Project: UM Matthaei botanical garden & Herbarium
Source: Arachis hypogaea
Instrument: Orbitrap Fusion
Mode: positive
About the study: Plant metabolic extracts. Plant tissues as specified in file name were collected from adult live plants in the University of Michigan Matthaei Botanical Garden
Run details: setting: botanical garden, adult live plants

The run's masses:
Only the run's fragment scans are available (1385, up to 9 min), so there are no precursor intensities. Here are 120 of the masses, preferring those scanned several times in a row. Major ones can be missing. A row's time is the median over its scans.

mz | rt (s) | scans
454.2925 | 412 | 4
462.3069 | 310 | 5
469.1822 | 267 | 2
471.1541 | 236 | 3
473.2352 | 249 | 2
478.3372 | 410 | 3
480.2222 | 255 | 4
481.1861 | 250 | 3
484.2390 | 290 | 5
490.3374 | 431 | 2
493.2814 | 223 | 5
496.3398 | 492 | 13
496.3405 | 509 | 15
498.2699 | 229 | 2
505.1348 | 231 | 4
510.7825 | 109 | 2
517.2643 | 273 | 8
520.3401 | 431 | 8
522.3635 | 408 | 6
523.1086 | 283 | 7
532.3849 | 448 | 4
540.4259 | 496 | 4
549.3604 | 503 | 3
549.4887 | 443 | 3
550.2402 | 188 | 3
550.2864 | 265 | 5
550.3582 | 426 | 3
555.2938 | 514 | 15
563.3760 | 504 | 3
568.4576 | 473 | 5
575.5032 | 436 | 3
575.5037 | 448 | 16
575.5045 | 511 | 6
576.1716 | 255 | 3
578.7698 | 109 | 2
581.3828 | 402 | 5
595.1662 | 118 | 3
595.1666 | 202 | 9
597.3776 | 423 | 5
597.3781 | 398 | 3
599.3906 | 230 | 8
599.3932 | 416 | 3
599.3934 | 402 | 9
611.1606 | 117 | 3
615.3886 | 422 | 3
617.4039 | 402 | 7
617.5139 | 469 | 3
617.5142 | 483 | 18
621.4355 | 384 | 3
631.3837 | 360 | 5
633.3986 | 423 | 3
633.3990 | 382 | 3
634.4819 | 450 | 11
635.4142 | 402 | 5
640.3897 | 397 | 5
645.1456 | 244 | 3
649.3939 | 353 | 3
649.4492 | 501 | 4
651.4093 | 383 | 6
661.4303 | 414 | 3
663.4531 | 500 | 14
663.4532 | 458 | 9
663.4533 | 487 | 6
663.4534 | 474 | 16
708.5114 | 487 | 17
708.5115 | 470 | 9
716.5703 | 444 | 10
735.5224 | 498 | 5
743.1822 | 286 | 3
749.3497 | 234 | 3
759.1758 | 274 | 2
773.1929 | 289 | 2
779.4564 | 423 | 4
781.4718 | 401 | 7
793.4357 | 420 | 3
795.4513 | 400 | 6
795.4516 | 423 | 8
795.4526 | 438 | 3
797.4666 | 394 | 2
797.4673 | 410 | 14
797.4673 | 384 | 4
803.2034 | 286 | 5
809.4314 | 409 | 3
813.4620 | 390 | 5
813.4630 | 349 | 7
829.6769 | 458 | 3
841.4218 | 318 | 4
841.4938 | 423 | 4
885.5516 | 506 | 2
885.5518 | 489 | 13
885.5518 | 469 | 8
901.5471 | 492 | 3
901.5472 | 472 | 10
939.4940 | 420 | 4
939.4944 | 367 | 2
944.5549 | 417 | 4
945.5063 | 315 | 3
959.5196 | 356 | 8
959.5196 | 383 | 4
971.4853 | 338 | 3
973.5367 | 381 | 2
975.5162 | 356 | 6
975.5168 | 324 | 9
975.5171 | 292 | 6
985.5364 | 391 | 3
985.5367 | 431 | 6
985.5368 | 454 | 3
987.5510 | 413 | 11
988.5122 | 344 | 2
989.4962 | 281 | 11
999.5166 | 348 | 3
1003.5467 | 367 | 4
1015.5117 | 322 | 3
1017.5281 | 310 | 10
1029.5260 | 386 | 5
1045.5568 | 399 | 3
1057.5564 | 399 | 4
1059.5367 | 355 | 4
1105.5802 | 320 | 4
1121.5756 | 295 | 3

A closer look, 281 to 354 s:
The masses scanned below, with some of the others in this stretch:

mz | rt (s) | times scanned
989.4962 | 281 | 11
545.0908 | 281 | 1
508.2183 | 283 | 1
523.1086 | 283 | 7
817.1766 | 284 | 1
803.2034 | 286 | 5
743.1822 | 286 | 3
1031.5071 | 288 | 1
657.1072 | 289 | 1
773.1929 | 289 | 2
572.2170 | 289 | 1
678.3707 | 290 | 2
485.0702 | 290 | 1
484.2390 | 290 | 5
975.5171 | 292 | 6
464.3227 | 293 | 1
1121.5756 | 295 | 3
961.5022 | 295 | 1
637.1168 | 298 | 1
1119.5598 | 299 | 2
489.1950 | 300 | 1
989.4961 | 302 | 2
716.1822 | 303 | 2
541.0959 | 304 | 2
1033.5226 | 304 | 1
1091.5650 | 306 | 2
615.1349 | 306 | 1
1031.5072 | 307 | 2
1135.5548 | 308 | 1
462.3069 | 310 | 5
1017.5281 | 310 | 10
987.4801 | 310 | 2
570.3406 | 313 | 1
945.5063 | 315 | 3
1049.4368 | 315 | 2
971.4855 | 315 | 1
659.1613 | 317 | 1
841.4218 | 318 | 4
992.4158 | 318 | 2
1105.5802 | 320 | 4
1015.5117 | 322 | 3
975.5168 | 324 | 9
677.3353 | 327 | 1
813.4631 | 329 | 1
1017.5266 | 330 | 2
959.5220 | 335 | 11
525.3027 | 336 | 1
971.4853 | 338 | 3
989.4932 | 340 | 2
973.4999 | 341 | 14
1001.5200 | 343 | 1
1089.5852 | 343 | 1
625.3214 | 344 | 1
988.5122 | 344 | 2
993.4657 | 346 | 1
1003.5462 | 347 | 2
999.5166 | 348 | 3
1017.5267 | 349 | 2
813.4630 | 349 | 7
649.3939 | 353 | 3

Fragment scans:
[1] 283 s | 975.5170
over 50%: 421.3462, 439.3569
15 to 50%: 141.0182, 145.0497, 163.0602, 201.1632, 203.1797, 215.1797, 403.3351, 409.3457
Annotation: Likely formula C48H78O20 ([M+H]+, ion C48H79O20+). Estimated probability 0.97.
Assigned peaks: 141.0182 = C6H5O4+ | 145.0497 = C6H9O4+ | 163.0602 = C6H11O5+ | 201.1632 = C15H21+ | 203.1797 = C15H23+ | 215.1797 = C16H23+ | 403.3351 = C30H43+ | 409.3457 = C29H45O+ | 421.3462 = C30H45O+ | 439.3569 = C30H47O2+

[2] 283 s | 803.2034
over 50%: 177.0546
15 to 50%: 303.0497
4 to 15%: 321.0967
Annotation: Likely formula C37H38O20 ([M+H]+, ion C37H39O20+). Estimated probability 0.97. Class: Flavonoids.
Assigned peaks: 177.0546 = C10H9O3+ | 303.0497 = C15H11O7+ | 321.0967 = C16H17O7+
Ranked candidates for C37H38O20 [M+H]+: COc1cc(C=CC(=O)OCC2OC(OC3C(Oc4c(-c5ccc(O)c(O)c5)oc5cc(O)cc(O)c5c4=O)OC(CO)C(O)C3O)C(O)C(O)C2O)ccc1O: 0.18 | COc1cc(C=CC(=O)OCC2OC(Oc3c(-c4ccc(O)c(O)c4)oc4cc(O)cc(O)c4c3=O)C(OC3OC(CO)C(O)C(O)C3O)C(O)C2O)ccc1O: 0.14 | COc1cc(C=CC(=O)OC2C(Oc3c(-c4ccc(O)c(O)c4)oc4cc(OC5OC(CO)C(O)C(O)C5O)cc(O)c4c3=O)OC(CO)C(O)C2O)ccc1O: 0.04 | none of these: 0.64

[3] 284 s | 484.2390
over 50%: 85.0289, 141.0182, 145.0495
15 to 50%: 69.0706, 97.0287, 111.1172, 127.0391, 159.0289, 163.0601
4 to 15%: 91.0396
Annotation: Likely formula C20H34O12 ([M+NH4]+, ion C20H38NO12+). Estimated probability 0.99.
Assigned peaks: 69.0706 = C5H9+ | 85.0289 = C4H5O2+ | 91.0396 = C3H7O3+ | 97.0287 = C5H5O2+ | 111.1172 = C8H15+ | 127.0391 = C6H7O3+ | 141.0182 = C6H5O4+ | 145.0495 = C6H9O4+ | 159.0289 = C6H7O5+ | 163.0601 = C6H11O5+

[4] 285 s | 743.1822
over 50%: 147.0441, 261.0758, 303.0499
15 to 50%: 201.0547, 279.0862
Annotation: The ion is C35H35O18+. Estimated probability 1.00. Class: Flavonoids.
Assigned peaks: 147.0441 = C9H7O2+ | 201.0547 = C12H9O3+ | 261.0758 = C14H13O5+ | 279.0862 = C14H15O6+ | 303.0499 = C15H11O7+

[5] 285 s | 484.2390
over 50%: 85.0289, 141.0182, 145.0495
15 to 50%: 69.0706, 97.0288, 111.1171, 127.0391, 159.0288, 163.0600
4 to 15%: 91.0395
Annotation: Likely formula C20H34O12 ([M+NH4]+, ion C20H38NO12+). Estimated probability 0.99.
Assigned peaks: 69.0706 = C5H9+ | 85.0289 = C4H5O2+ | 91.0395 = C3H7O3+ | 97.0288 = C5H5O2+ | 111.1171 = C8H15+ | 127.0391 = C6H7O3+ | 141.0182 = C6H5O4+ | 145.0495 = C6H9O4+ | 159.0288 = C6H7O5+ | 163.0600 = C6H11O5+

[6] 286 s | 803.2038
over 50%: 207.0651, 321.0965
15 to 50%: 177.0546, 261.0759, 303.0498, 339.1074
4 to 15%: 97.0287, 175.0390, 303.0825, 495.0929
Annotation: Likely formula C37H38O20 ([M+H]+, ion C37H39O20+). Estimated probability 0.97. Class: Flavonoids.
Assigned peaks: 97.0287 = C5H5O2+ | 175.0390 = C10H7O3+ | 177.0546 = C10H9O3+ | 207.0651 = C11H11O4+ | 261.0759 = C14H13O5+ | 303.0498 = C15H11O7+ | 321.0965 = C16H17O7+ | 339.1074 = C16H19O8+ | 495.0929 = C25H19O11+

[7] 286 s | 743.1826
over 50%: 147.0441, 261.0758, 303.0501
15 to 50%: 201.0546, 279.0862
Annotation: The ion is C35H35O18+. Estimated probability 1.00. Class: Flavonoids.
Assigned peaks: 147.0441 = C9H7O2+ | 201.0546 = C12H9O3+ | 261.0758 = C14H13O5+ | 279.0862 = C14H15O6+ | 303.0501 = C15H11O7+

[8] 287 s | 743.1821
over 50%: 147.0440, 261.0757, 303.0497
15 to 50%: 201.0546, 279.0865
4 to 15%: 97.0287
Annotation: The ion is C35H35O18+. Estimated probability 1.00.
Assigned peaks: 97.0287 = C5H5O2+ | 147.0440 = C9H7O2+ | 201.0546 = C12H9O3+ | 261.0757 = C14H13O5+ | 279.0865 = C14H15O6+ | 303.0497 = C15H11O7+

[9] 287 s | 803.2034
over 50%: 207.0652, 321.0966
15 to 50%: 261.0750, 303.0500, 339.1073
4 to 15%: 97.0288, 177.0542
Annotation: The ion is C37H39O20+. Estimated probability 1.00. Class: Flavonoids.
Assigned peaks: 97.0288 = C5H5O2+ | 177.0542 = C10H9O3+ | 207.0652 = C11H11O4+ | 261.0750 = C14H13O5+ | 303.0500 = C15H11O7+ | 321.0966 = C16H17O7+ | 339.1073 = C16H19O8+

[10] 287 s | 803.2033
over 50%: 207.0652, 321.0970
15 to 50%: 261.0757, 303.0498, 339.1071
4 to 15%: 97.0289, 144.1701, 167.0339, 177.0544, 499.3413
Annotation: Likely formula C37H38O20 ([M+H]+, ion C37H39O20+). Estimated probability 0.97. Class: Flavonoids.
Assigned peaks: 97.0289 = C5H5O2+ | 167.0339 = C8H7O4+ | 177.0544 = C10H9O3+ | 207.0652 = C11H11O4+ | 261.0757 = C14H13O5+ | 303.0498 = C15H11O7+ | 321.0970 = C16H17O7+ | 339.1071 = C16H19O8+

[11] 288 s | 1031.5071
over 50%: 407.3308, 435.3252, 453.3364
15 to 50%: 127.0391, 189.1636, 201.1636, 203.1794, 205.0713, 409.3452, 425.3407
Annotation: Likely formula C50H78O22 ([M+H]+, ion C50H79O22+). Estimated probability 0.84.
Assigned peaks: 127.0391 = C6H7O3+ | 201.1636 = C15H21+ | 203.1794 = C15H23+ | 205.0713 = C8H13O6+ | 407.3308 = C29H43O+ | 409.3452 = C29H45O+ | 425.3407 = C29H45O2+ | 435.3252 = C30H43O2+ | 453.3364 = C30H45O3+

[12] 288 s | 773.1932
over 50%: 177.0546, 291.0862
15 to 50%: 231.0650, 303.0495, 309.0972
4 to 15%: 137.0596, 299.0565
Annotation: Likely formula C36H36O19 ([M+H]+, ion C36H37O19+). Estimated probability 0.99. Class: Flavonoids.
Assigned peaks: 137.0596 = C8H9O2+ | 177.0546 = C10H9O3+ | 231.0650 = C13H11O4+ | 291.0862 = C15H15O6+ | 299.0565 = C16H11O6+ | 303.0495 = C15H11O7+ | 309.0972 = C15H17O7+
Ranked candidates for C36H36O19 [M+H]+: COc1cc(C=CC(=O)OC2C(OCC3OC(Oc4c(-c5ccc(O)c(O)c5)oc5cc(O)cc(O)c5c4=O)C(O)C(O)C3O)OCC(O)C2O)ccc1O: 0.16 | COc1cc(C=CC(=O)OCC2(O)COC(OC3C(Oc4c(-c5ccc(O)c(O)c5)oc5cc(O)cc(O)c5c4=O)OC(CO)C(O)C3O)C2O)ccc1O (in silico): 0.04 | none of these: 0.80

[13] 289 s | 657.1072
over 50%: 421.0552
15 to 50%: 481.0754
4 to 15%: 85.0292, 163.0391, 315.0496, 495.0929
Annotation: Losses from the precursor: C6H8O6 to 481.0754. Low-mass fragments fit 85.0292 C4H5O2+.

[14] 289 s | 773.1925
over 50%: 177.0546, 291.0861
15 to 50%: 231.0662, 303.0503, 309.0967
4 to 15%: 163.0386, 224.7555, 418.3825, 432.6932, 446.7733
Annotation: Likely formula C36H36O19 ([M+H]+, ion C36H37O19+). Estimated probability 0.98. Class: Flavonoids.
Assigned peaks: 163.0386 = C9H7O3+ | 177.0546 = C10H9O3+ | 231.0662 = C13H11O4+ | 291.0861 = C15H15O6+ | 303.0503 = C15H11O7+ | 309.0967 = C15H17O7+
Ranked candidates for C36H36O19 [M+H]+: COc1cc(C=CC(=O)OC2C(OCC3OC(Oc4c(-c5ccc(O)c(O)c5)oc5cc(O)cc(O)c5c4=O)C(O)C(O)C3O)OCC(O)C2O)ccc1O: 0.16 | COc1cc(C=CC(=O)OCC2(O)COC(OC3C(Oc4c(-c5ccc(O)c(O)c5)oc5cc(O)cc(O)c5c4=O)OC(CO)C(O)C3O)C2O)ccc1O (in silico): 0.04 | none of these: 0.80

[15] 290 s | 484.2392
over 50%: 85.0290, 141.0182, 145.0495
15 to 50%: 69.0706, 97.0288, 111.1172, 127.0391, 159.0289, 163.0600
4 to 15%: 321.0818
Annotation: Likely formula C20H34O12 ([M+NH4]+, ion C20H38NO12+). Estimated probability 0.99.
Assigned peaks: 69.0706 = C5H9+ | 85.0290 = C4H5O2+ | 97.0288 = C5H5O2+ | 111.1172 = C8H15+ | 127.0391 = C6H7O3+ | 141.0182 = C6H5O4+ | 145.0495 = C6H9O4+ | 159.0289 = C6H7O5+ | 163.0600 = C6H11O5+

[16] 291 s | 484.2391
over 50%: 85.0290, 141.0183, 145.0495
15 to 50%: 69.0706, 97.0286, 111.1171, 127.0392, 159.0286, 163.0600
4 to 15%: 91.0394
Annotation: Likely formula C20H34O12 ([M+NH4]+, ion C20H38NO12+). Estimated probability 0.99.
Assigned peaks: 69.0706 = C5H9+ | 85.0290 = C4H5O2+ | 91.0394 = C3H7O3+ | 97.0286 = C5H5O2+ | 111.1171 = C8H15+ | 127.0392 = C6H7O3+ | 141.0183 = C6H5O4+ | 145.0495 = C6H9O4+ | 159.0286 = C6H7O5+ | 163.0600 = C6H11O5+

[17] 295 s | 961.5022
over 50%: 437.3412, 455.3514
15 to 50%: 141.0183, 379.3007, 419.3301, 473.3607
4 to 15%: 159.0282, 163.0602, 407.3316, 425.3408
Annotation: Likely formula C47H76O20 ([M+H]+, ion C47H77O20+). Estimated probability 0.90.
Assigned peaks: 141.0183 = C6H5O4+ | 159.0282 = C6H7O5+ | 163.0602 = C6H11O5+ | 379.3007 = C27H39O+ | 407.3316 = C29H43O+ | 419.3301 = C30H43O+ | 425.3408 = C29H45O2+ | 437.3412 = C30H45O2+ | 455.3514 = C30H47O3+

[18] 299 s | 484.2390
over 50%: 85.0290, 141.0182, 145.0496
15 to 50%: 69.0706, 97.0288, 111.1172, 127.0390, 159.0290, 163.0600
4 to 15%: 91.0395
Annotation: Likely formula C20H34O12 ([M+NH4]+, ion C20H38NO12+). Estimated probability 0.99.
Assigned peaks: 69.0706 = C5H9+ | 85.0290 = C4H5O2+ | 91.0395 = C3H7O3+ | 97.0288 = C5H5O2+ | 111.1172 = C8H15+ | 127.0390 = C6H7O3+ | 141.0182 = C6H5O4+ | 145.0496 = C6H9O4+ | 159.0290 = C6H7O5+ | 163.0600 = C6H11O5+

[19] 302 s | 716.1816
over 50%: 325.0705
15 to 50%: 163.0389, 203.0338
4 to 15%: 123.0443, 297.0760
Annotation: Likely formula C33H30O17 ([M+NH4]+, ion C33H34NO17+). Estimated probability 0.83.
Assigned peaks: 123.0443 = C7H7O2+ | 163.0389 = C9H7O3+ | 203.0338 = C11H7O4+ | 297.0760 = C17H13O5+ | 325.0705 = C18H13O6+

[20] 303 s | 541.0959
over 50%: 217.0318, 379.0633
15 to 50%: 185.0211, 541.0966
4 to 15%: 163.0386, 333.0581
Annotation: Likely formula C24H22O13 ([M+Na]+, ion C24H22NaO13+). Estimated probability 0.99.
Assigned peaks: 163.0386 = C9H7O3+ | 185.0211 = C9H6NaO3+ | 217.0318 = C6H10NaO7+ | 333.0581 = C14H14NaO8+ | 379.0633 = C15H16NaO10+ | 541.0966 = C24H22NaO13+ (precursor)

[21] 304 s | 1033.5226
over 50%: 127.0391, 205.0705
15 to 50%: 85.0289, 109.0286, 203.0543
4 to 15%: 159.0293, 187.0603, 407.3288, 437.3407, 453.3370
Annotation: Likely formula C50H80O22 ([M+H]+, ion C50H81O22+). Estimated probability 0.88.
Assigned peaks: 85.0289 = C4H5O2+ | 109.0286 = C6H5O2+ | 127.0391 = C6H7O3+ | 159.0293 = C6H7O5+ | 187.0603 = C8H11O5+ | 203.0543 = C8H11O6+ | 205.0705 = C8H13O6+ | 437.3407 = C30H45O2+ | 453.3370 = C30H45O3+

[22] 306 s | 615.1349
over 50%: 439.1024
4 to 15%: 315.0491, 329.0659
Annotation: Tentative composition C29H27O15+. Estimated probability 0.61.
Assigned peaks: 315.0491 = C16H11O7+ | 329.0659 = C17H13O7+ | 439.1024 = C23H19O9+

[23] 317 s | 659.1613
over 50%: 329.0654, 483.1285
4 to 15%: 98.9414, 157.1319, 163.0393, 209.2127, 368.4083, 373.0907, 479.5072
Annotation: Losses from the precursor: C6H8O6 to 483.1285. Formula candidates: C31H31O16+ 0.87. The first would be C31H30O16 as [M+H]+. If C31H31O16+: fragment formulas: 483.1285 C25H23O10+, 373.0907 C19H17O8+, 329.0654 C17H13O7+, 163.0393 C9H7O3+.

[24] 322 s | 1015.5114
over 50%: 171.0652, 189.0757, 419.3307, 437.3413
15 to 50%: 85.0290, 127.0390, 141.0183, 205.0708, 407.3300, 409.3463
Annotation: The ion is C50H79O21+. Estimated probability 0.99.
Assigned peaks: 85.0290 = C4H5O2+ | 127.0390 = C6H7O3+ | 141.0183 = C6H5O4+ | 171.0652 = C8H11O4+ | 189.0757 = C8H13O5+ | 205.0708 = C8H13O6+ | 407.3300 = C29H43O+ | 409.3463 = C29H45O+ | 419.3307 = C30H43O+ | 437.3413 = C30H45O2+

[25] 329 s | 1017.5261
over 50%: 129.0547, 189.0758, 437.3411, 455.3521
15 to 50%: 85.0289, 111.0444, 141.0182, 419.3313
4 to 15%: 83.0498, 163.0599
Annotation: Likely formula C50H80O21 ([M+H]+, ion C50H81O21+). Estimated probability 0.89. Class: Prenol lipids.
Assigned peaks: 83.0498 = C5H7O+ | 85.0289 = C4H5O2+ | 111.0444 = C6H7O2+ | 129.0547 = C6H9O3+ | 141.0182 = C6H5O4+ | 163.0599 = C6H11O5+ | 189.0758 = C8H13O5+ | 419.3313 = C30H43O+ | 437.3411 = C30H45O2+ | 455.3521 = C30H47O3+

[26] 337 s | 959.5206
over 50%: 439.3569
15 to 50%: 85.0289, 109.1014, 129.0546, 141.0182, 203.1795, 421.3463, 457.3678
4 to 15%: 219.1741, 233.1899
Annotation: Likely formula C48H78O19 ([M+H]+, ion C48H79O19+). Estimated probability 0.99.
Assigned peaks: 85.0289 = C4H5O2+ | 109.1014 = C8H13+ | 129.0546 = C6H9O3+ | 141.0182 = C6H5O4+ | 203.1795 = C15H23+ | 219.1741 = C15H23O+ | 233.1899 = C16H25O+ | 421.3463 = C30H45O+ | 439.3569 = C30H47O2+ | 457.3678 = C30H49O3+
Ranked candidates for C48H78O19 [M+H]+: CC1OC(OC2C(OC3C(OC4CCC5(C)C(CCC6(C)C5CC=C5C7CC(C)(CO)CC(O)C7(C)CCC56C)C4(C)CO)OC(C(=O)O)C(O)C3O)OC(CO)C(O)C2O)C(O)C(O)C1O: 0.20 | soyasaponin A3, CC1OC(OC2C(OC3C(OC4CCC5(C)C(CCC6(C)C5CC=C5C7CC(C)(C)C(O)C(O)C7(C)CCC56C)C4(C)CO)OC(C(=O)O)C(O)C3O)OC(CO)C(O)C2O)C(O)C(O)C1O: 0.10 | none of these: 0.70

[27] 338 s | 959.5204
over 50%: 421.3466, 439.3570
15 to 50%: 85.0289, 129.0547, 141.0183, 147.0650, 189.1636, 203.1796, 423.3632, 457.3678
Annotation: Likely formula C48H78O19 ([M+H]+, ion C48H79O19+). Estimated probability 0.99.
Assigned peaks: 85.0289 = C4H5O2+ | 129.0547 = C6H9O3+ | 141.0183 = C6H5O4+ | 147.0650 = C6H11O4+ | 203.1796 = C15H23+ | 421.3466 = C30H45O+ | 423.3632 = C30H47O+ | 439.3570 = C30H47O2+ | 457.3678 = C30H49O3+
Ranked candidates for C48H78O19 [M+H]+: CC1OC(OC2C(OC3C(OC4CCC5(C)C(CCC6(C)C5CC=C5C7CC(C)(CO)CC(O)C7(C)CCC56C)C4(C)CO)OC(C(=O)O)C(O)C3O)OC(CO)C(O)C2O)C(O)C(O)C1O: 0.20 | soyasaponin A3, CC1OC(OC2C(OC3C(OC4CCC5(C)C(CCC6(C)C5CC=C5C7CC(C)(C)C(O)C(O)C7(C)CCC56C)C4(C)CO)OC(C(=O)O)C(O)C3O)OC(CO)C(O)C2O)C(O)C(O)C1O: 0.10 | none of these: 0.70

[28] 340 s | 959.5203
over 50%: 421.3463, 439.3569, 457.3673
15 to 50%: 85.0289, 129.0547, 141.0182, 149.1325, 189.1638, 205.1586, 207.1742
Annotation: Likely formula C48H78O19 ([M+H]+, ion C48H79O19+). Estimated probability 0.99.
Assigned peaks: 85.0289 = C4H5O2+ | 129.0547 = C6H9O3+ | 141.0182 = C6H5O4+ | 149.1325 = C11H17+ | 205.1586 = C14H21O+ | 207.1742 = C14H23O+ | 421.3463 = C30H45O+ | 439.3569 = C30H47O2+ | 457.3673 = C30H49O3+
Ranked candidates for C48H78O19 [M+H]+: CC1OC(OC2C(OC3C(OC4CCC5(C)C(CCC6(C)C5CC=C5C7CC(C)(CO)CC(O)C7(C)CCC56C)C4(C)CO)OC(C(=O)O)C(O)C3O)OC(CO)C(O)C2O)C(O)C(O)C1O: 0.20 | soyasaponin A3, CC1OC(OC2C(OC3C(OC4CCC5(C)C(CCC6(C)C5CC=C5C7CC(C)(C)C(O)C(O)C7(C)CCC56C)C4(C)CO)OC(C(=O)O)C(O)C3O)OC(CO)C(O)C2O)C(O)C(O)C1O: 0.10 | none of these: 0.70

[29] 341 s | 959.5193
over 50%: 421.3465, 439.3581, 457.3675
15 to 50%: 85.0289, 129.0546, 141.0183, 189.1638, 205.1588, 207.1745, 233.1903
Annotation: Likely formula C48H78O19 ([M+H]+, ion C48H79O19+). Estimated probability 0.99.
Assigned peaks: 85.0289 = C4H5O2+ | 129.0546 = C6H9O3+ | 141.0183 = C6H5O4+ | 205.1588 = C14H21O+ | 207.1745 = C14H23O+ | 233.1903 = C16H25O+ | 421.3465 = C30H45O+ | 439.3581 = C30H47O2+ | 457.3675 = C30H49O3+
Ranked candidates for C48H78O19 [M+H]+: CC1OC(OC2C(OC3C(OC4CCC5(C)C(CCC6(C)C5CC=C5C7CC(C)(CO)CC(O)C7(C)CCC56C)C4(C)CO)OC(C(=O)O)C(O)C3O)OC(CO)C(O)C2O)C(O)C(O)C1O: 0.20 | soyasaponin A3, CC1OC(OC2C(OC3C(OC4CCC5(C)C(CCC6(C)C5CC=C5C7CC(C)(C)C(O)C(O)C7(C)CCC56C)C4(C)CO)OC(C(=O)O)C(O)C3O)OC(CO)C(O)C2O)C(O)C(O)C1O: 0.10 | none of these: 0.70

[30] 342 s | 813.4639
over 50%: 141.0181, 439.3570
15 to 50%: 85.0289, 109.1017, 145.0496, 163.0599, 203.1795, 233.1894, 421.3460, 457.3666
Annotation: [M+H]+ of C42H68O15; a weak lead is Kudzusaponin SA1, CC1(C)CC2C3=CCC4C5(C)CCC(OC6OC(C(=O)O)C(O)C(O)C6OC6OC(CO)C(O)C(O)C6O)C(C)(CO)C5CCC4(C)C3(C)CCC2(C)C(O)C1O or something close to it. Estimated probability 0.52.
Assigned peaks: 85.0289 = C4H5O2+ | 109.1017 = C8H13+ | 141.0181 = C6H5O4+ | 145.0496 = C6H9O4+ | 163.0599 = C6H11O5+ | 203.1795 = C15H23+ | 233.1894 = C16H25O+ | 421.3460 = C30H45O+ | 439.3570 = C30H47O2+ | 457.3666 = C30H49O3+
Ranked candidates for C42H68O15 [M+H]+: Kudzusaponin SA1, CC1(C)CC2C3=CCC4C5(C)CCC(OC6OC(C(=O)O)C(O)C(O)C6OC6OC(CO)C(O)C(O)C6O)C(C)(CO)C5CCC4(C)C3(C)CCC2(C)C(O)C1O: 0.16 | none of these: 0.84

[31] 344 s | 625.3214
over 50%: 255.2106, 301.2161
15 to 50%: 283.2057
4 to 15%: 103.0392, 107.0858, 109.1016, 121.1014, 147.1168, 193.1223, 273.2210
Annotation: The ion is C32H49O12+. Estimated probability 0.98.
Assigned peaks: 103.0392 = C4H7O3+ | 107.0858 = C8H11+ | 109.1016 = C8H13+ | 121.1014 = C9H13+ | 147.1168 = C11H15+ | 193.1223 = C12H17O2+ | 255.2106 = C19H27+ | 273.2210 = C19H29O+ | 283.2057 = C20H27O+ | 301.2161 = C20H29O2+

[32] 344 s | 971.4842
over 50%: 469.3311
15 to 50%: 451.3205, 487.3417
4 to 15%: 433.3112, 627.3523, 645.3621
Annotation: [M+H]+ of C48H74O20; a weak lead is CC1OC(OC2C(OC3C(OC4CCC5(C)C(CCC6(C)C5CC=C5C7CC(C)(C(=O)O)CC(=O)C7(C)CCC56C)C4(C)CO)OC(C(=O)O)C(O)C3O)OC(CO)C(O)C2O)C(O)C(O)C1O or something close to it. Estimated probability 0.51. Class: Prenol lipids.
Assigned peaks: 433.3112 = C30H41O2+ | 451.3205 = C30H43O3+ | 469.3311 = C30H45O4+ | 487.3417 = C30H47O5+ | 627.3523 = C36H51O9+ | 645.3621 = C36H53O10+

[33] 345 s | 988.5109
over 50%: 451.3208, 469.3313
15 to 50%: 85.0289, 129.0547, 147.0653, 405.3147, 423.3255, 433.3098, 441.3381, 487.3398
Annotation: Likely formula C48H74O20 ([M+NH4]+, ion C48H78NO20+). Estimated probability 0.99. Class: Prenol lipids.
Assigned peaks: 85.0289 = C4H5O2+ | 129.0547 = C6H9O3+ | 147.0653 = C6H11O4+ | 405.3147 = C29H41O+ | 423.3255 = C29H43O2+ | 433.3098 = C30H41O2+ | 441.3381 = C29H45O3+ | 451.3208 = C30H43O3+ | 469.3313 = C30H45O4+

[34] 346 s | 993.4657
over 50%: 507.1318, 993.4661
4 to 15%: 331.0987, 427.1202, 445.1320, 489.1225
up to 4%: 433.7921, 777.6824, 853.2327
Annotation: Comes out with scan 33, and the two masses fit one molecule, C48H74O20, as [M+NH4]+ there and [M+Na]+ here. So this ion is probably C48H74NaO20+.
Assigned peaks: 427.1202 = C17H24NaO11+ | 445.1320 = C17H26NaO12+ | 507.1318 = C18H28NaO15+ | 993.4661 = C48H74NaO20+ (precursor)
Ranked candidates for C48H74O20 [M+Na]+: CC1OC(OC2C(OC3C(OC4CCC5(C)C(CCC6(C)C5CC=C5C7CC(C)(C(=O)O)CC(=O)C7(C)CCC56C)C4(C)CO)OC(C(=O)O)C(O)C3O)OC(CO)C(O)C2O)C(O)C(O)C1O: 0.06 | CC1OC(OC2C(O)C(C(=O)O)OC(OC3CCC4(C)C(CCC5(C)C4CC=C4C6CC(C)(C)CCC6(C(=O)O)C(O)CC45C)C3(C)C=O)C2OC2OC(CO)C(O)C(O)C2O)C(O)C(O)C1O: 0.05 | CC1OC(OC2C(OC3C(OC4CCC5(C)C(CCC6(C)C5CC=C5C7CC(C)(CO)C(O)CC78CC(OC8=O)C56C)C4(C)C)OC(C(=O)O)C(O)C3O)OC(CO)C(O)C2O)C(O)C(O)C1O: 0.04 | none of these: 0.85

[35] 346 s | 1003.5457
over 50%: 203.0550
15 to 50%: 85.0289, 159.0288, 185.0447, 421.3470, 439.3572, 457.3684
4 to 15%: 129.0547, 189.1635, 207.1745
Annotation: The ion is C50H83O20+. Estimated probability 0.99.
Assigned peaks: 85.0289 = C4H5O2+ | 129.0547 = C6H9O3+ | 159.0288 = C6H7O5+ | 185.0447 = C8H9O5+ | 203.0550 = C8H11O6+ | 207.1745 = C14H23O+ | 421.3470 = C30H45O+ | 439.3572 = C30H47O2+ | 457.3684 = C30H49O3+

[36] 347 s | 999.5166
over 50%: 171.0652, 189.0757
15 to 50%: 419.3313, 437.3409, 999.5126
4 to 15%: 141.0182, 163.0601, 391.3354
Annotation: The ion is C50H79O20+. Estimated probability 0.98.
Assigned peaks: 141.0182 = C6H5O4+ | 163.0601 = C6H11O5+ | 171.0652 = C8H11O4+ | 189.0757 = C8H13O5+ | 391.3354 = C29H43+ | 419.3313 = C30H43O+ | 437.3409 = C30H45O2+ | 999.5126 = C50H79O20+ (precursor)

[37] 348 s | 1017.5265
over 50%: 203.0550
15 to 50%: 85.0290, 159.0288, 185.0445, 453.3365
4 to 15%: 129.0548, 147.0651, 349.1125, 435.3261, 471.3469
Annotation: Tentative composition C50H81O21+. Estimated probability 0.51.
Assigned peaks: 85.0290 = C4H5O2+ | 129.0548 = C6H9O3+ | 147.0651 = C6H11O4+ | 159.0288 = C6H7O5+ | 185.0445 = C8H9O5+ | 203.0550 = C8H11O6+ | 349.1125 = C14H21O10+ | 435.3261 = C30H43O2+ | 453.3365 = C30H45O3+ | 471.3469 = C30H47O4+

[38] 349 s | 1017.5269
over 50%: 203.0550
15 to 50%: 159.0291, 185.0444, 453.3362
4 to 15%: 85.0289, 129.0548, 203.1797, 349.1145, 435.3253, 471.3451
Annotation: Tentative composition C50H81O21+. Estimated probability 0.51.
Assigned peaks: 85.0289 = C4H5O2+ | 129.0548 = C6H9O3+ | 159.0291 = C6H7O5+ | 185.0444 = C8H9O5+ | 203.0550 = C8H11O6+ | 203.1797 = C15H23+ | 349.1145 = C14H21O10+ | 435.3253 = C30H43O2+ | 453.3362 = C30H45O3+

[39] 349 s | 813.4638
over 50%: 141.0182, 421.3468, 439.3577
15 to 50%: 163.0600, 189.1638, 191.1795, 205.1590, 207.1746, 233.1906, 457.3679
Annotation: [M+H]+ of C42H68O15; a weak lead is Kudzusaponin SA1, CC1(C)CC2C3=CCC4C5(C)CCC(OC6OC(C(=O)O)C(O)C(O)C6OC6OC(CO)C(O)C(O)C6O)C(C)(CO)C5CCC4(C)C3(C)CCC2(C)C(O)C1O or something close to it. Estimated probability 0.52.
Assigned peaks: 141.0182 = C6H5O4+ | 163.0600 = C6H11O5+ | 191.1795 = C14H23+ | 205.1590 = C14H21O+ | 207.1746 = C14H23O+ | 233.1906 = C16H25O+ | 421.3468 = C30H45O+ | 439.3577 = C30H47O2+ | 457.3679 = C30H49O3+
Ranked candidates for C42H68O15 [M+H]+: Kudzusaponin SA1, CC1(C)CC2C3=CCC4C5(C)CCC(OC6OC(C(=O)O)C(O)C(O)C6OC6OC(CO)C(O)C(O)C6O)C(C)(CO)C5CCC4(C)C3(C)CCC2(C)C(O)C1O: 0.16 | none of these: 0.84

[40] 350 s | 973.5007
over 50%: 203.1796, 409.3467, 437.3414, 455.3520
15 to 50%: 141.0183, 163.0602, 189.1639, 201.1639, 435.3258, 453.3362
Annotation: [M+H]+ of C48H76O20; a weak lead is CC1(C)CCC2(C(=O)OC3OC(CO)C(O)C(O)C3O)CCC3(C)C(=CCC4C5(C)CCC(OC6OC(CO)C(O)C(OC7OC(C(=O)O)C(O)C(O)C7O)C6O)C(C)(CO)C5CCC43C)C2C1 or something close to it. Estimated probability 0.52. Class: Prenol lipids.
Assigned peaks: 141.0183 = C6H5O4+ | 163.0602 = C6H11O5+ | 201.1639 = C15H21+ | 203.1796 = C15H23+ | 409.3467 = C29H45O+ | 435.3258 = C30H43O2+ | 437.3414 = C30H45O2+ | 453.3362 = C30H45O3+ | 455.3520 = C30H47O3+

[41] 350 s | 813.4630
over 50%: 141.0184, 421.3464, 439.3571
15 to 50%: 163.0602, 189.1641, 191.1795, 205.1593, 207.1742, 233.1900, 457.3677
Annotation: [M+H]+ of C42H68O15; a weak lead is Kudzusaponin SA1, CC1(C)CC2C3=CCC4C5(C)CCC(OC6OC(C(=O)O)C(O)C(O)C6OC6OC(CO)C(O)C(O)C6O)C(C)(CO)C5CCC4(C)C3(C)CCC2(C)C(O)C1O or something close to it. Estimated probability 0.52.
Assigned peaks: 141.0184 = C6H5O4+ | 163.0602 = C6H11O5+ | 191.1795 = C14H23+ | 205.1593 = C14H21O+ | 207.1742 = C14H23O+ | 233.1900 = C16H25O+ | 421.3464 = C30H45O+ | 439.3571 = C30H47O2+ | 457.3677 = C30H49O3+
Ranked candidates for C42H68O15 [M+H]+: Kudzusaponin SA1, CC1(C)CC2C3=CCC4C5(C)CCC(OC6OC(C(=O)O)C(O)C(O)C6OC6OC(CO)C(O)C(O)C6O)C(C)(CO)C5CCC4(C)C3(C)CCC2(C)C(O)C1O: 0.16 | none of these: 0.84

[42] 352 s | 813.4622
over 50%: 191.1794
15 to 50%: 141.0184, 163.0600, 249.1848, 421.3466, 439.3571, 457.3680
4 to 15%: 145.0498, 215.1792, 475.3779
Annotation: [M+H]+ of C42H68O15; a weak lead is Kudzusaponin SA1, CC1(C)CC2C3=CCC4C5(C)CCC(OC6OC(C(=O)O)C(O)C(O)C6OC6OC(CO)C(O)C(O)C6O)C(C)(CO)C5CCC4(C)C3(C)CCC2(C)C(O)C1O or something close to it. Estimated probability 0.52.
Assigned peaks: 141.0184 = C6H5O4+ | 145.0498 = C6H9O4+ | 163.0600 = C6H11O5+ | 191.1794 = C14H23+ | 215.1792 = C16H23+ | 249.1848 = C16H25O2+ | 421.3466 = C30H45O+ | 439.3571 = C30H47O2+ | 457.3680 = C30H49O3+ | 475.3779 = C30H51O4+
Ranked candidates for C42H68O15 [M+H]+: Kudzusaponin SA1, CC1(C)CC2C3=CCC4C5(C)CCC(OC6OC(C(=O)O)C(O)C(O)C6OC6OC(CO)C(O)C(O)C6O)C(C)(CO)C5CCC4(C)C3(C)CCC2(C)C(O)C1O: 0.16 | none of these: 0.84

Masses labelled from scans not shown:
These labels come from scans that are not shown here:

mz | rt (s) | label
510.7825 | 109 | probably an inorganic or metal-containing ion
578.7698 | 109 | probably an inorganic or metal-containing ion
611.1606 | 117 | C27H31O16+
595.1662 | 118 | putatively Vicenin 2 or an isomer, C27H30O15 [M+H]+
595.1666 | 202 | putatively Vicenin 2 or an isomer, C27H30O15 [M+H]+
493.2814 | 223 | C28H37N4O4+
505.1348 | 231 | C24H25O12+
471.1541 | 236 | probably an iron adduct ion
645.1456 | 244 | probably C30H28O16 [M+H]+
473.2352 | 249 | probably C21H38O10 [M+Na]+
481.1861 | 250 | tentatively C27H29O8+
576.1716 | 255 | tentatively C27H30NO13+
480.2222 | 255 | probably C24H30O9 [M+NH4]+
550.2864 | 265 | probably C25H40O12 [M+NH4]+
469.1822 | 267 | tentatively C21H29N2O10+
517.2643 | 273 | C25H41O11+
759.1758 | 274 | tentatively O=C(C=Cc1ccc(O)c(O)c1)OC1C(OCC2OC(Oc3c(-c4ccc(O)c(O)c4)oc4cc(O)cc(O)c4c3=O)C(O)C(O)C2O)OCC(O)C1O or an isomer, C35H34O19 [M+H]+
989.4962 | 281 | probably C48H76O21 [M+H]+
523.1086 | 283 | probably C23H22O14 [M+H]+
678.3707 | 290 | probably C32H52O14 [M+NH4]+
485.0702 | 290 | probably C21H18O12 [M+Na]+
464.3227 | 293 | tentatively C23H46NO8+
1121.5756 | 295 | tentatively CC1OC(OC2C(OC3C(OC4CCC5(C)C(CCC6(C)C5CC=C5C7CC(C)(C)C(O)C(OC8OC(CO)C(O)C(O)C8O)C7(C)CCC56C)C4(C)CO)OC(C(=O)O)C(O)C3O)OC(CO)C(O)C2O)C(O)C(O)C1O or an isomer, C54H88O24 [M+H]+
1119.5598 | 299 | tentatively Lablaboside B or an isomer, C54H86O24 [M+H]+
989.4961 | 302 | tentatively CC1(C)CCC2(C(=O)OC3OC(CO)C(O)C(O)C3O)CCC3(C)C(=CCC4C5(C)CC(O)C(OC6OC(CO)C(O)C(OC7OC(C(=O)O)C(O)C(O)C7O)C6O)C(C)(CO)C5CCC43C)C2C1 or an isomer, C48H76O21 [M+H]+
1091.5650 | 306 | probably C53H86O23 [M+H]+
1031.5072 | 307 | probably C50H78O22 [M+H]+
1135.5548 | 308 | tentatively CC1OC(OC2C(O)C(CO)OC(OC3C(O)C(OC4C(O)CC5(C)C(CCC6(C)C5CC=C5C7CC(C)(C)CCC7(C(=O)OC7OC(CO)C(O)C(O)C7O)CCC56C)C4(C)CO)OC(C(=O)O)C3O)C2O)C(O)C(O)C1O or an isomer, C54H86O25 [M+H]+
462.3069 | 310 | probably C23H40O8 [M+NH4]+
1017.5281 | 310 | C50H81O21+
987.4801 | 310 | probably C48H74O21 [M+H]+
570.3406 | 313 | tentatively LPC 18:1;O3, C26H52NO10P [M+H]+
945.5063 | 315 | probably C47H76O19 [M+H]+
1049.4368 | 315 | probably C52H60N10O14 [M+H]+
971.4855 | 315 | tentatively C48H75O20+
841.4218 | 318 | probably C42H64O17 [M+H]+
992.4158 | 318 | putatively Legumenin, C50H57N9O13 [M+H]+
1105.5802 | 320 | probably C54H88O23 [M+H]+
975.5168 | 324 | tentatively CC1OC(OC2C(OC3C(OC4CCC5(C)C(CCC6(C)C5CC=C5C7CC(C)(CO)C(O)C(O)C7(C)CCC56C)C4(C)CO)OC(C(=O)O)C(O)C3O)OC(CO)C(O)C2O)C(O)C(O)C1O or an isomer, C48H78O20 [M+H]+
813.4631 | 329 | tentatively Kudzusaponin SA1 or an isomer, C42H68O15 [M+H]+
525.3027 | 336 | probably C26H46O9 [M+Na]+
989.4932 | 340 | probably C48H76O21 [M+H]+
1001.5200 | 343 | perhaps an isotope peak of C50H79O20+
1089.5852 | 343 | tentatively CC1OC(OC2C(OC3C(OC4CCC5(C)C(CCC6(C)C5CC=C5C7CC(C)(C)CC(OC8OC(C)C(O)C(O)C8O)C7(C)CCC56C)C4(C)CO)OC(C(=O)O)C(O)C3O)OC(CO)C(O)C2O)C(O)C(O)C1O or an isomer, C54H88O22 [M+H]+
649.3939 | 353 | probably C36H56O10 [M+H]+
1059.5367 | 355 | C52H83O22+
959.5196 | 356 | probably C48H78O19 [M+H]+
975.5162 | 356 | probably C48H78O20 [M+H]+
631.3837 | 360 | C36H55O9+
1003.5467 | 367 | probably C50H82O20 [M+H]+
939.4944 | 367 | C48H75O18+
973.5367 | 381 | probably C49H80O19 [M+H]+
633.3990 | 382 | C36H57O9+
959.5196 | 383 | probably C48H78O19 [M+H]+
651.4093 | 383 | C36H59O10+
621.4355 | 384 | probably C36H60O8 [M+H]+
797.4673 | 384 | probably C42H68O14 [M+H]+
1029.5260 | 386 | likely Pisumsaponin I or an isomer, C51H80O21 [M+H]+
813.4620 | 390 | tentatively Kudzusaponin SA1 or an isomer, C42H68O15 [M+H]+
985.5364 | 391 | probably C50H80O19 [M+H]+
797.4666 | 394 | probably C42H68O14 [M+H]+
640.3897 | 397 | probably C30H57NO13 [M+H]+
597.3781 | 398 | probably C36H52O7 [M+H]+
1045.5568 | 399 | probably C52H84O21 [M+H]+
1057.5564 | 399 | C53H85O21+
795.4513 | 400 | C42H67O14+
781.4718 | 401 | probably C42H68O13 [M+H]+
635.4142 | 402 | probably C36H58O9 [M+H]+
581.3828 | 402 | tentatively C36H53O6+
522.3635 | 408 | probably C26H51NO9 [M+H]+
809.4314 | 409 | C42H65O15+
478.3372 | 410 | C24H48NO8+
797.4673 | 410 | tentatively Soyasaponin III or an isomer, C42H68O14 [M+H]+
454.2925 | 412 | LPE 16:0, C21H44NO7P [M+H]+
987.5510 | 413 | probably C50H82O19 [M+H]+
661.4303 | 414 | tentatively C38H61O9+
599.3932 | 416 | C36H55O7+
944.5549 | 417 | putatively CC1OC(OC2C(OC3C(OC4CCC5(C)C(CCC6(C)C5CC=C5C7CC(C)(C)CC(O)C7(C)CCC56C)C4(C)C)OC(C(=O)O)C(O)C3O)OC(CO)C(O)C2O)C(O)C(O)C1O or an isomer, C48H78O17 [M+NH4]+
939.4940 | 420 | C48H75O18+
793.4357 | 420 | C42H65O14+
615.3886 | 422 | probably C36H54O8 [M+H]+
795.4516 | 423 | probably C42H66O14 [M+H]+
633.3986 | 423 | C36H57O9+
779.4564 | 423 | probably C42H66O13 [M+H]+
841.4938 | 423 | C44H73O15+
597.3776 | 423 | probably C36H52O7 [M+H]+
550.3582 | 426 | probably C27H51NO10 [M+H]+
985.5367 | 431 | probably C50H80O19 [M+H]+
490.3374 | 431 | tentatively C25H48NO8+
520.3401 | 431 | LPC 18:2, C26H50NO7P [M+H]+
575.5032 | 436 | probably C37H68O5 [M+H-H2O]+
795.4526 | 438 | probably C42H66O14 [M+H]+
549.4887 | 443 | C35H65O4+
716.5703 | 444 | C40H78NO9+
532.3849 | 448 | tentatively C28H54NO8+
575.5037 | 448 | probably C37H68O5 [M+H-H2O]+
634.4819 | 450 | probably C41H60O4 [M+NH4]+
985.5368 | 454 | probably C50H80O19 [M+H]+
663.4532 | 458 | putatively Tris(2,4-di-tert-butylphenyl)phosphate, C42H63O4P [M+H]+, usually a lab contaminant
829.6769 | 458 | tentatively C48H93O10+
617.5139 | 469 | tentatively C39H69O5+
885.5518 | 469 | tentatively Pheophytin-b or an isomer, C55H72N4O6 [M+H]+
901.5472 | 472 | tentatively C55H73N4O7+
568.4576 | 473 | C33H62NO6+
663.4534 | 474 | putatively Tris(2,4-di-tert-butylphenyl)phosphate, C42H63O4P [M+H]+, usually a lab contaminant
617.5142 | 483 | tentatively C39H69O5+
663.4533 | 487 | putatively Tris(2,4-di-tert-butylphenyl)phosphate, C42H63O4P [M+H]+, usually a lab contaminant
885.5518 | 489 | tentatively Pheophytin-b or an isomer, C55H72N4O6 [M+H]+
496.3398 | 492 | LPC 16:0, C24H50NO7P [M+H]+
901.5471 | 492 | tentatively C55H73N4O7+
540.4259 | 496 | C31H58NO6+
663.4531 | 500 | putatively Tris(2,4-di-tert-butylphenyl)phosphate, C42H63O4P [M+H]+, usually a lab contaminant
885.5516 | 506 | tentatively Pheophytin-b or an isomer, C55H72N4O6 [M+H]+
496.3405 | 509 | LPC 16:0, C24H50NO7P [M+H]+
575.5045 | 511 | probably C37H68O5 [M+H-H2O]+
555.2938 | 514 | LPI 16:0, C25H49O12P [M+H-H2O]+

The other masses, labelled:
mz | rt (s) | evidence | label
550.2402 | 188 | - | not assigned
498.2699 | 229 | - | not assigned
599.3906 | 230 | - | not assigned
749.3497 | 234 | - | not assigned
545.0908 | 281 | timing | probably [M+Na]+ of the molecule that gives 523.1086 (C23H22O14)
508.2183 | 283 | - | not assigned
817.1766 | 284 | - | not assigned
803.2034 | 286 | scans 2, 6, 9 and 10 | probably C37H38O20 [M+H]+
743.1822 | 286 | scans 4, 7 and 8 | C35H35O18+
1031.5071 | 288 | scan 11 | probably C50H78O22 [M+H]+
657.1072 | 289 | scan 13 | not assigned
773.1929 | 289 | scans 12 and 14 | probably C36H36O19 [M+H]+
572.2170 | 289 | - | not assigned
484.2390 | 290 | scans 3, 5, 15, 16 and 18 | probably C20H34O12 [M+NH4]+
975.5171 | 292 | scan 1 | probably C48H78O20 [M+H]+
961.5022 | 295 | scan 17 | probably C47H76O20 [M+H]+
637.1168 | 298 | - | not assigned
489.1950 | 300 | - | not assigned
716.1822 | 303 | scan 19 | probably C33H30O17 [M+NH4]+
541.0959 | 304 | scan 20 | probably C24H22O13 [M+Na]+
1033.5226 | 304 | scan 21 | probably C50H80O22 [M+H]+
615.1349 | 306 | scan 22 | tentatively C29H27O15+
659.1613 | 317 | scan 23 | not assigned
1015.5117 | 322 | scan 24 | C50H79O21+
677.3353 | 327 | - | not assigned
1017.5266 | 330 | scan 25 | probably C50H80O21 [M+H]+
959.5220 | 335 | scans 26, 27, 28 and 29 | probably C48H78O19 [M+H]+
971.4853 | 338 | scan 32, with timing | tentatively CC1OC(OC2C(OC3C(OC4CCC5(C)C(CCC6(C)C5CC=C5C7CC(C)(C(=O)O)CC(=O)C7(C)CCC56C)C4(C)CO)OC(C(=O)O)C(O)C3O)OC(CO)C(O)C2O)C(O)C(O)C1O or an isomer, C48H74O20 [M+H]+, though it may just be [M+H-H2O]+ of the molecule that gives 989.4932 (C48H76O21)
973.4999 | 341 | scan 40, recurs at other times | tentatively CC1(C)CCC2(C(=O)OC3OC(CO)C(O)C(O)C3O)CCC3(C)C(=CCC4C5(C)CCC(OC6OC(CO)C(O)C(OC7OC(C(=O)O)C(O)C(O)C7O)C6O)C(C)(CO)C5CCC43C)C2C1 or an isomer, C48H76O20 [M+H]+ (perhaps background, or a peak's tail)
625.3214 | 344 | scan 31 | C32H49O12+
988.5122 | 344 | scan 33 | probably C48H74O20 [M+NH4]+
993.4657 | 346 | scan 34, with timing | probably [M+Na]+ of the molecule that gives 988.5122 (C48H74O20)
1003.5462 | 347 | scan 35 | C50H83O20+
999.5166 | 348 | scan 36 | C50H79O20+
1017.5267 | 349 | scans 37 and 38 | tentatively C50H81O21+
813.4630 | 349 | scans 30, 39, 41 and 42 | tentatively Kudzusaponin SA1 or an isomer, C42H68O15 [M+H]+
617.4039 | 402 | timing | probably [M+H-H2O]+ of the molecule that gives 635.4142 (C36H58O9)
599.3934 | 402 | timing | probably [M+H-2H2O]+ of the molecule that gives 635.4142 (C36H58O9)
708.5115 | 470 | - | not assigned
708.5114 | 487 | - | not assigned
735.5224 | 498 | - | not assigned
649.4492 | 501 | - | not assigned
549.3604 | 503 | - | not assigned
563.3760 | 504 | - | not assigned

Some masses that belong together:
- At 283 s, 2 masses probably come from one molecule, C23H22O14: 523.1086 [M+H]+ and 545.0908 [M+Na]+.
- At 344 s, 2 masses probably come from one molecule, C48H74O20: 988.5122 [M+NH4]+ and 993.4657 [M+Na]+.
- At 402 s, 3 masses probably come from one molecule, C36H58O9: 635.4142 [M+H]+, 617.4039 [M+H-H2O]+ and 599.3934 [M+H-2H2O]+.